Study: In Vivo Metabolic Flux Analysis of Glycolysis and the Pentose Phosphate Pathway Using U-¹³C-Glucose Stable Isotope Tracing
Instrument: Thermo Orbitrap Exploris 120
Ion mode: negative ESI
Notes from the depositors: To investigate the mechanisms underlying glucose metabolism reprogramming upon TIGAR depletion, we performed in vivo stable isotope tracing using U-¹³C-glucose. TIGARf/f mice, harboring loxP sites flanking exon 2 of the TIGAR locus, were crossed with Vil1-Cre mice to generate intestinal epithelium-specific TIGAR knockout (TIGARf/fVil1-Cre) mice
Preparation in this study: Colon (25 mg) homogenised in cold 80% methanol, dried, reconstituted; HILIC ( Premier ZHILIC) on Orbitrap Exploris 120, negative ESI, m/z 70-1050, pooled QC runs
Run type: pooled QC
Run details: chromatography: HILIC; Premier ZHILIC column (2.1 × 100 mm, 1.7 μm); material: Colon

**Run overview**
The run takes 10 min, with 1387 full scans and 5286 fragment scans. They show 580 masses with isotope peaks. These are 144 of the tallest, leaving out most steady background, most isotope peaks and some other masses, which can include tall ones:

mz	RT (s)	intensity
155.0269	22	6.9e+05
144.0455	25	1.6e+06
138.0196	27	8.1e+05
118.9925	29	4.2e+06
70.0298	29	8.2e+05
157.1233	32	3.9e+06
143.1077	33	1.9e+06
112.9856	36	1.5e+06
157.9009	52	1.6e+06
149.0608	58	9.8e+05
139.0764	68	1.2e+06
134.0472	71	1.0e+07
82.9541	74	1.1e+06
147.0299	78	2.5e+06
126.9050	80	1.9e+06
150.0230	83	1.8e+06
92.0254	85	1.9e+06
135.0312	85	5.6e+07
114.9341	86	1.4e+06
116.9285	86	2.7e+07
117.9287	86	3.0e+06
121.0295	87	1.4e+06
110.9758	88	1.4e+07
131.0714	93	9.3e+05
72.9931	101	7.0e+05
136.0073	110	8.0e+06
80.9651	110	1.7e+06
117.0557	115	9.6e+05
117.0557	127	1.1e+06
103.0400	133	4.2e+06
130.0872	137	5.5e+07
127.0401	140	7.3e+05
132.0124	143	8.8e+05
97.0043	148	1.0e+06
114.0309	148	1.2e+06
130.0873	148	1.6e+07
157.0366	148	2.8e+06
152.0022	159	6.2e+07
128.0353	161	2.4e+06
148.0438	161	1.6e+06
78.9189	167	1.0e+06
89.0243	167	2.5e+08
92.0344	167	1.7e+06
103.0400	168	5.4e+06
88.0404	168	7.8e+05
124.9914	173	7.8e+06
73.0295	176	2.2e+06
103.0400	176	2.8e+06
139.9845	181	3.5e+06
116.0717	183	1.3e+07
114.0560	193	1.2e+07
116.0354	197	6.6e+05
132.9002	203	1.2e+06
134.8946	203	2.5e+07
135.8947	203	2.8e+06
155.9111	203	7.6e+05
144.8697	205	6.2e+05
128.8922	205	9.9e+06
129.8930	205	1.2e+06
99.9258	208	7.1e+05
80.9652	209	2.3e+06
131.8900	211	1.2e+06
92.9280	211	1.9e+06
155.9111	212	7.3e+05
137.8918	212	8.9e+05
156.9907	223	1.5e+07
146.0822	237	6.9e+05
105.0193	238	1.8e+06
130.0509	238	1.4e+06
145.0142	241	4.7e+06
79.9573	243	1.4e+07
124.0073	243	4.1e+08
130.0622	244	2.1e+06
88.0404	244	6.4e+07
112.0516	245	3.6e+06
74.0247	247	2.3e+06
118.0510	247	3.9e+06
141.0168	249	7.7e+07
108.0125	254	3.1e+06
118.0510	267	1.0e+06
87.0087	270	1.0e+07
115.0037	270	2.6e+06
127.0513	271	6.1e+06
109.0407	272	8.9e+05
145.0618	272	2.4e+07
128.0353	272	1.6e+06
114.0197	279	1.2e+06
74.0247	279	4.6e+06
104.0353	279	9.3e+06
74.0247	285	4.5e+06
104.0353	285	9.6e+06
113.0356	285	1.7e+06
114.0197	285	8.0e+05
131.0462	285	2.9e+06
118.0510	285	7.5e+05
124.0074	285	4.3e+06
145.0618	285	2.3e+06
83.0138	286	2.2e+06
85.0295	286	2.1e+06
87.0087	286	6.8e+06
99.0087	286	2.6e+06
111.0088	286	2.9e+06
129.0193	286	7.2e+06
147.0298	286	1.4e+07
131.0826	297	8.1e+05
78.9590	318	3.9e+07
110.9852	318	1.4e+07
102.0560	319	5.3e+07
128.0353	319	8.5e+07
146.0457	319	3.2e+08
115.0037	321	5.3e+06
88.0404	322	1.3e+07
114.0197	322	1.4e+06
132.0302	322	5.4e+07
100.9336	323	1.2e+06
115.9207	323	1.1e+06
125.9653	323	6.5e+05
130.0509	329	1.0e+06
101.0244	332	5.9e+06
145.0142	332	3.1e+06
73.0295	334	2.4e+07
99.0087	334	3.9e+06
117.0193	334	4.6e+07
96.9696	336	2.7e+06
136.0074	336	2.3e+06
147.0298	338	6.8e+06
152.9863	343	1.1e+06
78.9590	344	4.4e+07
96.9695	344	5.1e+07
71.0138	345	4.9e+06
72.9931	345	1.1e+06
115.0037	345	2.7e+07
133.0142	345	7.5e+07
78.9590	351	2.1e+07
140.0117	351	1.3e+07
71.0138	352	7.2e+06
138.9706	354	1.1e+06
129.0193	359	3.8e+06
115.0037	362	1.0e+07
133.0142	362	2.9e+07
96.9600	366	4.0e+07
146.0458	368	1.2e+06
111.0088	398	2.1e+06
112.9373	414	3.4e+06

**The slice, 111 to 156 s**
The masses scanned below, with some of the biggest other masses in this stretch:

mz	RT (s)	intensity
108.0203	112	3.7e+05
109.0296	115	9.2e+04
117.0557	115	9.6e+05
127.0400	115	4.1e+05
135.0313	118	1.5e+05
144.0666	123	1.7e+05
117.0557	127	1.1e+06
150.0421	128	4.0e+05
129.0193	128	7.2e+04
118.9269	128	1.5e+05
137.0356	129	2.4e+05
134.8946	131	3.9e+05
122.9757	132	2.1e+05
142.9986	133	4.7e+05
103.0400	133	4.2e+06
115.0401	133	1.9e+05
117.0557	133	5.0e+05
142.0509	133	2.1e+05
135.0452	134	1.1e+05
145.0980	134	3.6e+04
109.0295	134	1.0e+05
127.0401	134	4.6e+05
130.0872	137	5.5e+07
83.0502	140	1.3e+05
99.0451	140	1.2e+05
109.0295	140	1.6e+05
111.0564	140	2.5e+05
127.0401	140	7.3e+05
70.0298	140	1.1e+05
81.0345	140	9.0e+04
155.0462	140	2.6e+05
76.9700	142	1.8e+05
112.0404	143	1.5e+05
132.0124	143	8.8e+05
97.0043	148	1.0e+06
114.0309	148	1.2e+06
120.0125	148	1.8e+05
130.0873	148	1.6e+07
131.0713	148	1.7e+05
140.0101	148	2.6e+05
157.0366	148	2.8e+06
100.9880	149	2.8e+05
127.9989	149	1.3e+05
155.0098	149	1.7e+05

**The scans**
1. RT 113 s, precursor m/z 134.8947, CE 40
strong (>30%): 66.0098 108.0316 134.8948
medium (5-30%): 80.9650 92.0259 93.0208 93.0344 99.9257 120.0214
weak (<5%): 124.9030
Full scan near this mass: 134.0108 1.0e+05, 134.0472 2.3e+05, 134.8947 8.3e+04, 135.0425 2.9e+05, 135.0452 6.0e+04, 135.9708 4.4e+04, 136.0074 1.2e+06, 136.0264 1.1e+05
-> Formula: undetermined. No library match. The spectrum may be mixed.

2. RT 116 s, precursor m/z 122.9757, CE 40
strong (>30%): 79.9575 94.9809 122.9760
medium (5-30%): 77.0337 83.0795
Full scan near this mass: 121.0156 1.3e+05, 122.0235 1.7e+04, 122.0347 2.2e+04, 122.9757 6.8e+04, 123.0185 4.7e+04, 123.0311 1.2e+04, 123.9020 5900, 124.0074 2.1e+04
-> The ion is C2H3O4S-.
Peak formulas, by exact mass:
- m/z 94.9809 CH3O3S- (loss of CO)
- m/z 122.9760 C2H3O4S- (precursor)

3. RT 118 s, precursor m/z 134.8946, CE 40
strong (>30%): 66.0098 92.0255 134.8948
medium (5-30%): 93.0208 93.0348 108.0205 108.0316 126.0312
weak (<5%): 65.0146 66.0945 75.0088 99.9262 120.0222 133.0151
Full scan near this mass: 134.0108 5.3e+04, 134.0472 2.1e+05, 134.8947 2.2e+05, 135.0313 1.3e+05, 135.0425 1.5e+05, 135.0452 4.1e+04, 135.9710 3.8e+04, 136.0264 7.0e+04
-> Formula: undetermined. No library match. The spectrum may be mixed.

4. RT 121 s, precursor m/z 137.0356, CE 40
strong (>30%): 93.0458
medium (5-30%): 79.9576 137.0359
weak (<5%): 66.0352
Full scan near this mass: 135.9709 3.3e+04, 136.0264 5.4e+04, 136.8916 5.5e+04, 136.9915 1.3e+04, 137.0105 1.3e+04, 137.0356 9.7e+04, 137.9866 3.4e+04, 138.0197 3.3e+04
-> Likely formula C6H6N2O2 ([M-H]-, ion C6H5N2O2-).
Chance of each structure for C6H6N2O2 [M-H]-:
- 2-aminonicotinic acid, Nc1ncccc1C(=O)O, p=0.25
- 6-aminonicotinic acid, Nc1ccc(C(=O)O)cn1, p=0.06
- Urocanic acid, O=C(O)C=Cc1cnc[nH]1, p=0.05
- something else, p=0.64
Peak formulas, by exact mass:
- m/z 66.0352 C4H4N- (loss of C2HNO2)
- m/z 93.0458 C5H5N2- (loss of CO2)
- m/z 137.0359 C6H5N2O2- (precursor)

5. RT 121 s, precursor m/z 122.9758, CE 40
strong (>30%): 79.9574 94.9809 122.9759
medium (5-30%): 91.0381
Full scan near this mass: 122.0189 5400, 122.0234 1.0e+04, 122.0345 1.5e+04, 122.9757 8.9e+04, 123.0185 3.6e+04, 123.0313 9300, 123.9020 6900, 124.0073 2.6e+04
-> The ion is C2H3O4S-.
Peak formulas, by exact mass:
- m/z 94.9809 CH3O3S- (loss of CO)
- m/z 122.9759 C2H3O4S- (precursor)

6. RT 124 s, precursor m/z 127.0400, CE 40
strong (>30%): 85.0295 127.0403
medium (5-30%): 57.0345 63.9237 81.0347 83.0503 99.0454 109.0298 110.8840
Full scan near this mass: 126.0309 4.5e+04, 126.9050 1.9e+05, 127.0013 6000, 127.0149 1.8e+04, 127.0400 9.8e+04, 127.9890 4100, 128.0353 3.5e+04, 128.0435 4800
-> The ion is C6H7O3-.
Peak formulas, by exact mass:
- m/z 57.0345 C3H5O- (loss of C3H2O2)
- m/z 81.0347 C5H5O- (loss of CH2O2)
- m/z 83.0503 C5H7O- (loss of CO2)
- m/z 85.0295 C4H5O2- (loss of C2H2O)
- m/z 99.0454 C5H7O2- (loss of CO)
- m/z 109.0298 C6H5O2- (loss of H2O)
- m/z 127.0403 C6H7O3- (precursor)

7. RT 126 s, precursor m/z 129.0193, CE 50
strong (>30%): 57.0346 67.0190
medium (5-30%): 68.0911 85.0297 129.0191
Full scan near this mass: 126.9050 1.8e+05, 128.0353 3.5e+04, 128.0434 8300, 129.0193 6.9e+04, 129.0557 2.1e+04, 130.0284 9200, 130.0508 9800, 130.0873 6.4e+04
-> The ion is C5H5O4-.
Peak formulas, by exact mass:
- m/z 57.0346 C3H5O- (loss of C2O3)
- m/z 67.0190 C4H3O- (loss of CH2O3)
- m/z 85.0297 C4H5O2- (loss of CO2)
- m/z 129.0191 C5H5O4- (precursor)

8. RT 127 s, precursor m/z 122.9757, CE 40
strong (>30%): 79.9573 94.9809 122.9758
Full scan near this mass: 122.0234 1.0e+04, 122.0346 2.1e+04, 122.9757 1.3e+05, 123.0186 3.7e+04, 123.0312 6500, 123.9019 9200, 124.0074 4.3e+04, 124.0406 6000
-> Likely formula C2H4O4S ([M-H]-, ion C2H3O4S-). Likely class: Organic sulfonic acids and derivatives.
Chance of each structure for C2H4O4S [M-H]-:
- Sulfoacetaldehyde, O=CCS(=O)(=O)O, p=0.48
- oxirane-2-sulfonic acid, O=S(=O)(O)C1CO1, p=0.04
- something else, p=0.48
Peak formulas, by exact mass:
- m/z 94.9809 CH3O3S- (loss of CO)
- m/z 122.9758 C2H3O4S- (precursor)

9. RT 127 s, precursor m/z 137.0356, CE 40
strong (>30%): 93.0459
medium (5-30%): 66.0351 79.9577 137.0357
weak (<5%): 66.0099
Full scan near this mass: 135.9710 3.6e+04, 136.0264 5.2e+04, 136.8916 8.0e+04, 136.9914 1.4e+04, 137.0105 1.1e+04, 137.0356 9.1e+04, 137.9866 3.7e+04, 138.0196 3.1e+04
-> Likely formula C6H6N2O2 ([M-H]-, ion C6H5N2O2-).
Chance of each structure for C6H6N2O2 [M-H]-:
- 2-aminonicotinic acid, Nc1ncccc1C(=O)O, p=0.25
- 4-aminonicotinic acid, Nc1ccncc1C(=O)O, p=0.04
- 3-Aminopicolinic acid, Nc1cccnc1C(=O)O, p=0.04
- something else, p=0.67
Peak formulas, by exact mass:
- m/z 66.0351 C4H4N- (loss of C2HNO2)
- m/z 93.0459 C5H5N2- (loss of CO2)
- m/z 137.0357 C6H5N2O2- (precursor)

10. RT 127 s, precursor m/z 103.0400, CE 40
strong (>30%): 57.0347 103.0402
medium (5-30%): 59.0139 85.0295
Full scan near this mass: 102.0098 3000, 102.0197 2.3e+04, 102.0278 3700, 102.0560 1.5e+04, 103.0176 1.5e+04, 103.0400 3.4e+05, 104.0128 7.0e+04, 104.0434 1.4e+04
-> The ion is C4H7O3-.
Peak formulas, by exact mass:
- m/z 57.0347 C3H5O- (loss of CH2O2)
- m/z 59.0139 C2H3O2- (loss of C2H4O)
- m/z 85.0295 C4H5O2- (loss of H2O)
- m/z 103.0402 C4H7O3- (precursor)

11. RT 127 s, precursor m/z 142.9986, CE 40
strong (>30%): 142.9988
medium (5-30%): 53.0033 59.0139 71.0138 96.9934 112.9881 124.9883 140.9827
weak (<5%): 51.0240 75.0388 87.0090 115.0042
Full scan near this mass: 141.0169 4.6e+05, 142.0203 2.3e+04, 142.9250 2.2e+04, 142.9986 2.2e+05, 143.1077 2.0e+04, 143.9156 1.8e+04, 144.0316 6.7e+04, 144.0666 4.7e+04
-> The ion is C5H3O5-.
Peak formulas, by exact mass:
- m/z 53.0033 C3HO- (loss of C2H2O4)
- m/z 59.0139 C2H3O2- (loss of C3O3)
- m/z 71.0138 C3H3O2- (loss of C2O3)
- m/z 87.0090 C3H3O3- (loss of C2O2)
- m/z 96.9934 C4HO3- (loss of CH2O2)
- m/z 112.9881 C4HO4- (loss of CH2O)
- m/z 115.0042 C4H3O4- (loss of CO)
- m/z 142.9988 C5H3O5- (precursor)

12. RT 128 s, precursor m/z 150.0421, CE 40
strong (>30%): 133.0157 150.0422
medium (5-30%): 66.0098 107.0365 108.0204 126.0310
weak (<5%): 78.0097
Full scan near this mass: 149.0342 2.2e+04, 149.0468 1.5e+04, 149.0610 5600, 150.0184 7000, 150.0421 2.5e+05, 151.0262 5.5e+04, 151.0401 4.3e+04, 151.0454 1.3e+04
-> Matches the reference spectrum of guanine. Formula C5H5N5O, ion [M-H]-, structure Nc1nc(=O)c2[nH]cnc2[nH]1. Class: Imidazopyrimidines.
Peak formulas, by exact mass:
- m/z 78.0097 C3N3- (loss of C2H4N2O)
- m/z 107.0365 C4H3N4- (loss of HNCO)
- m/z 108.0204 C4H2N3O- (loss of CH2N2)
- m/z 150.0422 C5H4N5O- (precursor)

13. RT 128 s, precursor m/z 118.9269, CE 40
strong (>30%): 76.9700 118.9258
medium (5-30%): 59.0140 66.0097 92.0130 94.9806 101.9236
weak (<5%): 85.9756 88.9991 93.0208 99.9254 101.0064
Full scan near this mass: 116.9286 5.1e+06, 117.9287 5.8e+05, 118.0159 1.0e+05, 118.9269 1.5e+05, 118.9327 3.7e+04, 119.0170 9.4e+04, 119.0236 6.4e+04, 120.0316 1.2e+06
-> Reads as inorganic or metal-containing ion. The spectrum may be mixed.

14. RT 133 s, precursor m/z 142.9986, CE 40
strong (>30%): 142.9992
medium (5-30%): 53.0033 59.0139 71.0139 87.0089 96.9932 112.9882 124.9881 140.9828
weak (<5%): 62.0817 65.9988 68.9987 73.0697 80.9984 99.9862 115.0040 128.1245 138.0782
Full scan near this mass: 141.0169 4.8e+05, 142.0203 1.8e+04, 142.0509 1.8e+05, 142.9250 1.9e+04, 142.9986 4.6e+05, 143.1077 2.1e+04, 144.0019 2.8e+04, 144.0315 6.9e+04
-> The ion is C5H3O5-.
Peak formulas, by exact mass:
- m/z 53.0033 C3HO- (loss of C2H2O4)
- m/z 59.0139 C2H3O2- (loss of C3O3)
- m/z 68.9987 C3HO2- (loss of C2H2O3)
- m/z 71.0139 C3H3O2- (loss of C2O3)
- m/z 80.9984 C4HO2- (loss of CH2O3)
- m/z 87.0089 C3H3O3- (loss of C2O2)
- m/z 96.9932 C4HO3- (loss of CH2O2)
- m/z 112.9882 C4HO4- (loss of CH2O)
- m/z 115.0040 C4H3O4- (loss of CO)
- m/z 142.9992 C5H3O5- (precursor)

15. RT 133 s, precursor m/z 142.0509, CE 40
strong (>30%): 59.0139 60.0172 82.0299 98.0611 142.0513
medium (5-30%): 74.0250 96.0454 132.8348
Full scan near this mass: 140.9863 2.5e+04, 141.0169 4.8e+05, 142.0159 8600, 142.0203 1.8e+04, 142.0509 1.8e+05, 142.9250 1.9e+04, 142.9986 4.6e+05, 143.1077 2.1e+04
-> The ion is C6H8NO3-. Likely class: Carboxylic acids and derivatives.
Peak formulas, by exact mass:
- m/z 59.0139 C2H3O2- (loss of C4H5NO)
- m/z 74.0250 C2H4NO2- (loss of C4H4O)
- m/z 82.0299 C4H4NO- (loss of C2H4O2)
- m/z 96.0454 C5H6NO- (loss of CH2O2)
- m/z 98.0611 C5H8NO- (loss of CO2)
- m/z 142.0513 C6H8NO3- (precursor)

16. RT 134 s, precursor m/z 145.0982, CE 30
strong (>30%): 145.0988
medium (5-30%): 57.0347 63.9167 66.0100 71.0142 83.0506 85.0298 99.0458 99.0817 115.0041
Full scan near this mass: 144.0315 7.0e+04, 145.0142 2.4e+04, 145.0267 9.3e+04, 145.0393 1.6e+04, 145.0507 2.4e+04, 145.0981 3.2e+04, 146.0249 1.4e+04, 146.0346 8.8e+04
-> The ion is C6H13N2O2-.
Peak formulas, by exact mass:
- m/z 57.0347 C3H5O- (loss of C3H8N2O)
- m/z 71.0142 C3H3O2- (loss of C3H10N2)
- m/z 83.0506 C5H7O- (loss of CH6N2O)
- m/z 85.0298 C4H5O2- (loss of C2H8N2)
- m/z 99.0458 C5H7O2- (loss of CH6N2)
- m/z 145.0988 C6H13N2O2- (precursor)

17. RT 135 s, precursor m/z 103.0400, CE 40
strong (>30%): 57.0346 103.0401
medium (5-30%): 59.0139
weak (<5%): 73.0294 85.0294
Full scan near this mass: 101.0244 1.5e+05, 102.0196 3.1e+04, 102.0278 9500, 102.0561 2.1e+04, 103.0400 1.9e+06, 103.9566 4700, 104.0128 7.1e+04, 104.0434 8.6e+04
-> The ion is C4H7O3-.
Peak formulas, by exact mass:
- m/z 57.0346 C3H5O- (loss of CH2O2)
- m/z 59.0139 C2H3O2- (loss of C2H4O)
- m/z 103.0401 C4H7O3- (precursor)

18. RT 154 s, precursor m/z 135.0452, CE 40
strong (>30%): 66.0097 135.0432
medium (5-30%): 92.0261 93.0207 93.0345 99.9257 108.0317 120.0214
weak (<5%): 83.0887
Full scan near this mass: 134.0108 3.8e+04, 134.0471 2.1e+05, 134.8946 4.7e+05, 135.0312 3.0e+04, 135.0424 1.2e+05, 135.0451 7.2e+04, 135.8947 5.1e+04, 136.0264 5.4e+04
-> Likely formula C8H8O2 ([M-H]-, ion C8H7O2-). The spectrum may be mixed.

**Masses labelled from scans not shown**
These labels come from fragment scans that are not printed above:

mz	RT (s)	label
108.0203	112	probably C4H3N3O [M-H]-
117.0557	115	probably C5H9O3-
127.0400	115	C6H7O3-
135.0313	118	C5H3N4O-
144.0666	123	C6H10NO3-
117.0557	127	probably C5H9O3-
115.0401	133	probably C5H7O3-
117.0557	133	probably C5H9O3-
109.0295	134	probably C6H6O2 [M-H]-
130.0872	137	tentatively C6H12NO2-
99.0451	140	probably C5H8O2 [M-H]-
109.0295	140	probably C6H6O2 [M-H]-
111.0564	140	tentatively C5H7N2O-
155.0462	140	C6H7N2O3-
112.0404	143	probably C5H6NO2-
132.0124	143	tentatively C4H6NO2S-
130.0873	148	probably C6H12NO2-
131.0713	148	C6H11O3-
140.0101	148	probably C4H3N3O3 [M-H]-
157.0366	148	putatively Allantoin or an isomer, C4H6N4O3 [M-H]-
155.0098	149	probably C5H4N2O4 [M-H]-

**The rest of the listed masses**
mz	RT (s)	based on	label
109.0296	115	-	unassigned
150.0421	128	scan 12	putatively guanine, C5H5N5O [M-H]-
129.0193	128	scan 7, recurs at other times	C5H5O4- (perhaps background, or a peak's tail)
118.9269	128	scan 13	probably an inorganic or metal-containing ion
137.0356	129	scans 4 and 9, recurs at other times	probably C6H6N2O2 [M-H]- (perhaps background, or a peak's tail)
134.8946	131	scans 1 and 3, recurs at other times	unassigned (perhaps background, or a peak's tail)
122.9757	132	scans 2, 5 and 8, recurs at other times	probably C2H4O4S [M-H]- (perhaps background, or a peak's tail)
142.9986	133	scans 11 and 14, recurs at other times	C5H3O5- (perhaps background, or a peak's tail)
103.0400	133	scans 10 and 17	C4H7O3-
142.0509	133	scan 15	C6H8NO3-
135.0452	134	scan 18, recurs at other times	probably C8H8O2 [M-H]- (the spectrum may be mixed) (perhaps background, or a peak's tail)
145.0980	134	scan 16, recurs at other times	C6H13N2O2- (perhaps background, or a peak's tail)
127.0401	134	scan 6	C6H7O3-
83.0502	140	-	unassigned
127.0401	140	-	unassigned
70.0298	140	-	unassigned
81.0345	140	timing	probably [M-H-H2O]- of the molecule that gives 99.0451 (C5H8O2)
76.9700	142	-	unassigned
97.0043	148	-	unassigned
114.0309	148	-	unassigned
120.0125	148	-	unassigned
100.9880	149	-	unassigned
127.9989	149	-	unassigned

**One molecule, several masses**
- At 140 s, 2 masses probably come from one molecule, C5H8O2: 99.0451 [M-H]- and 81.0345 [M-H-H2O]-.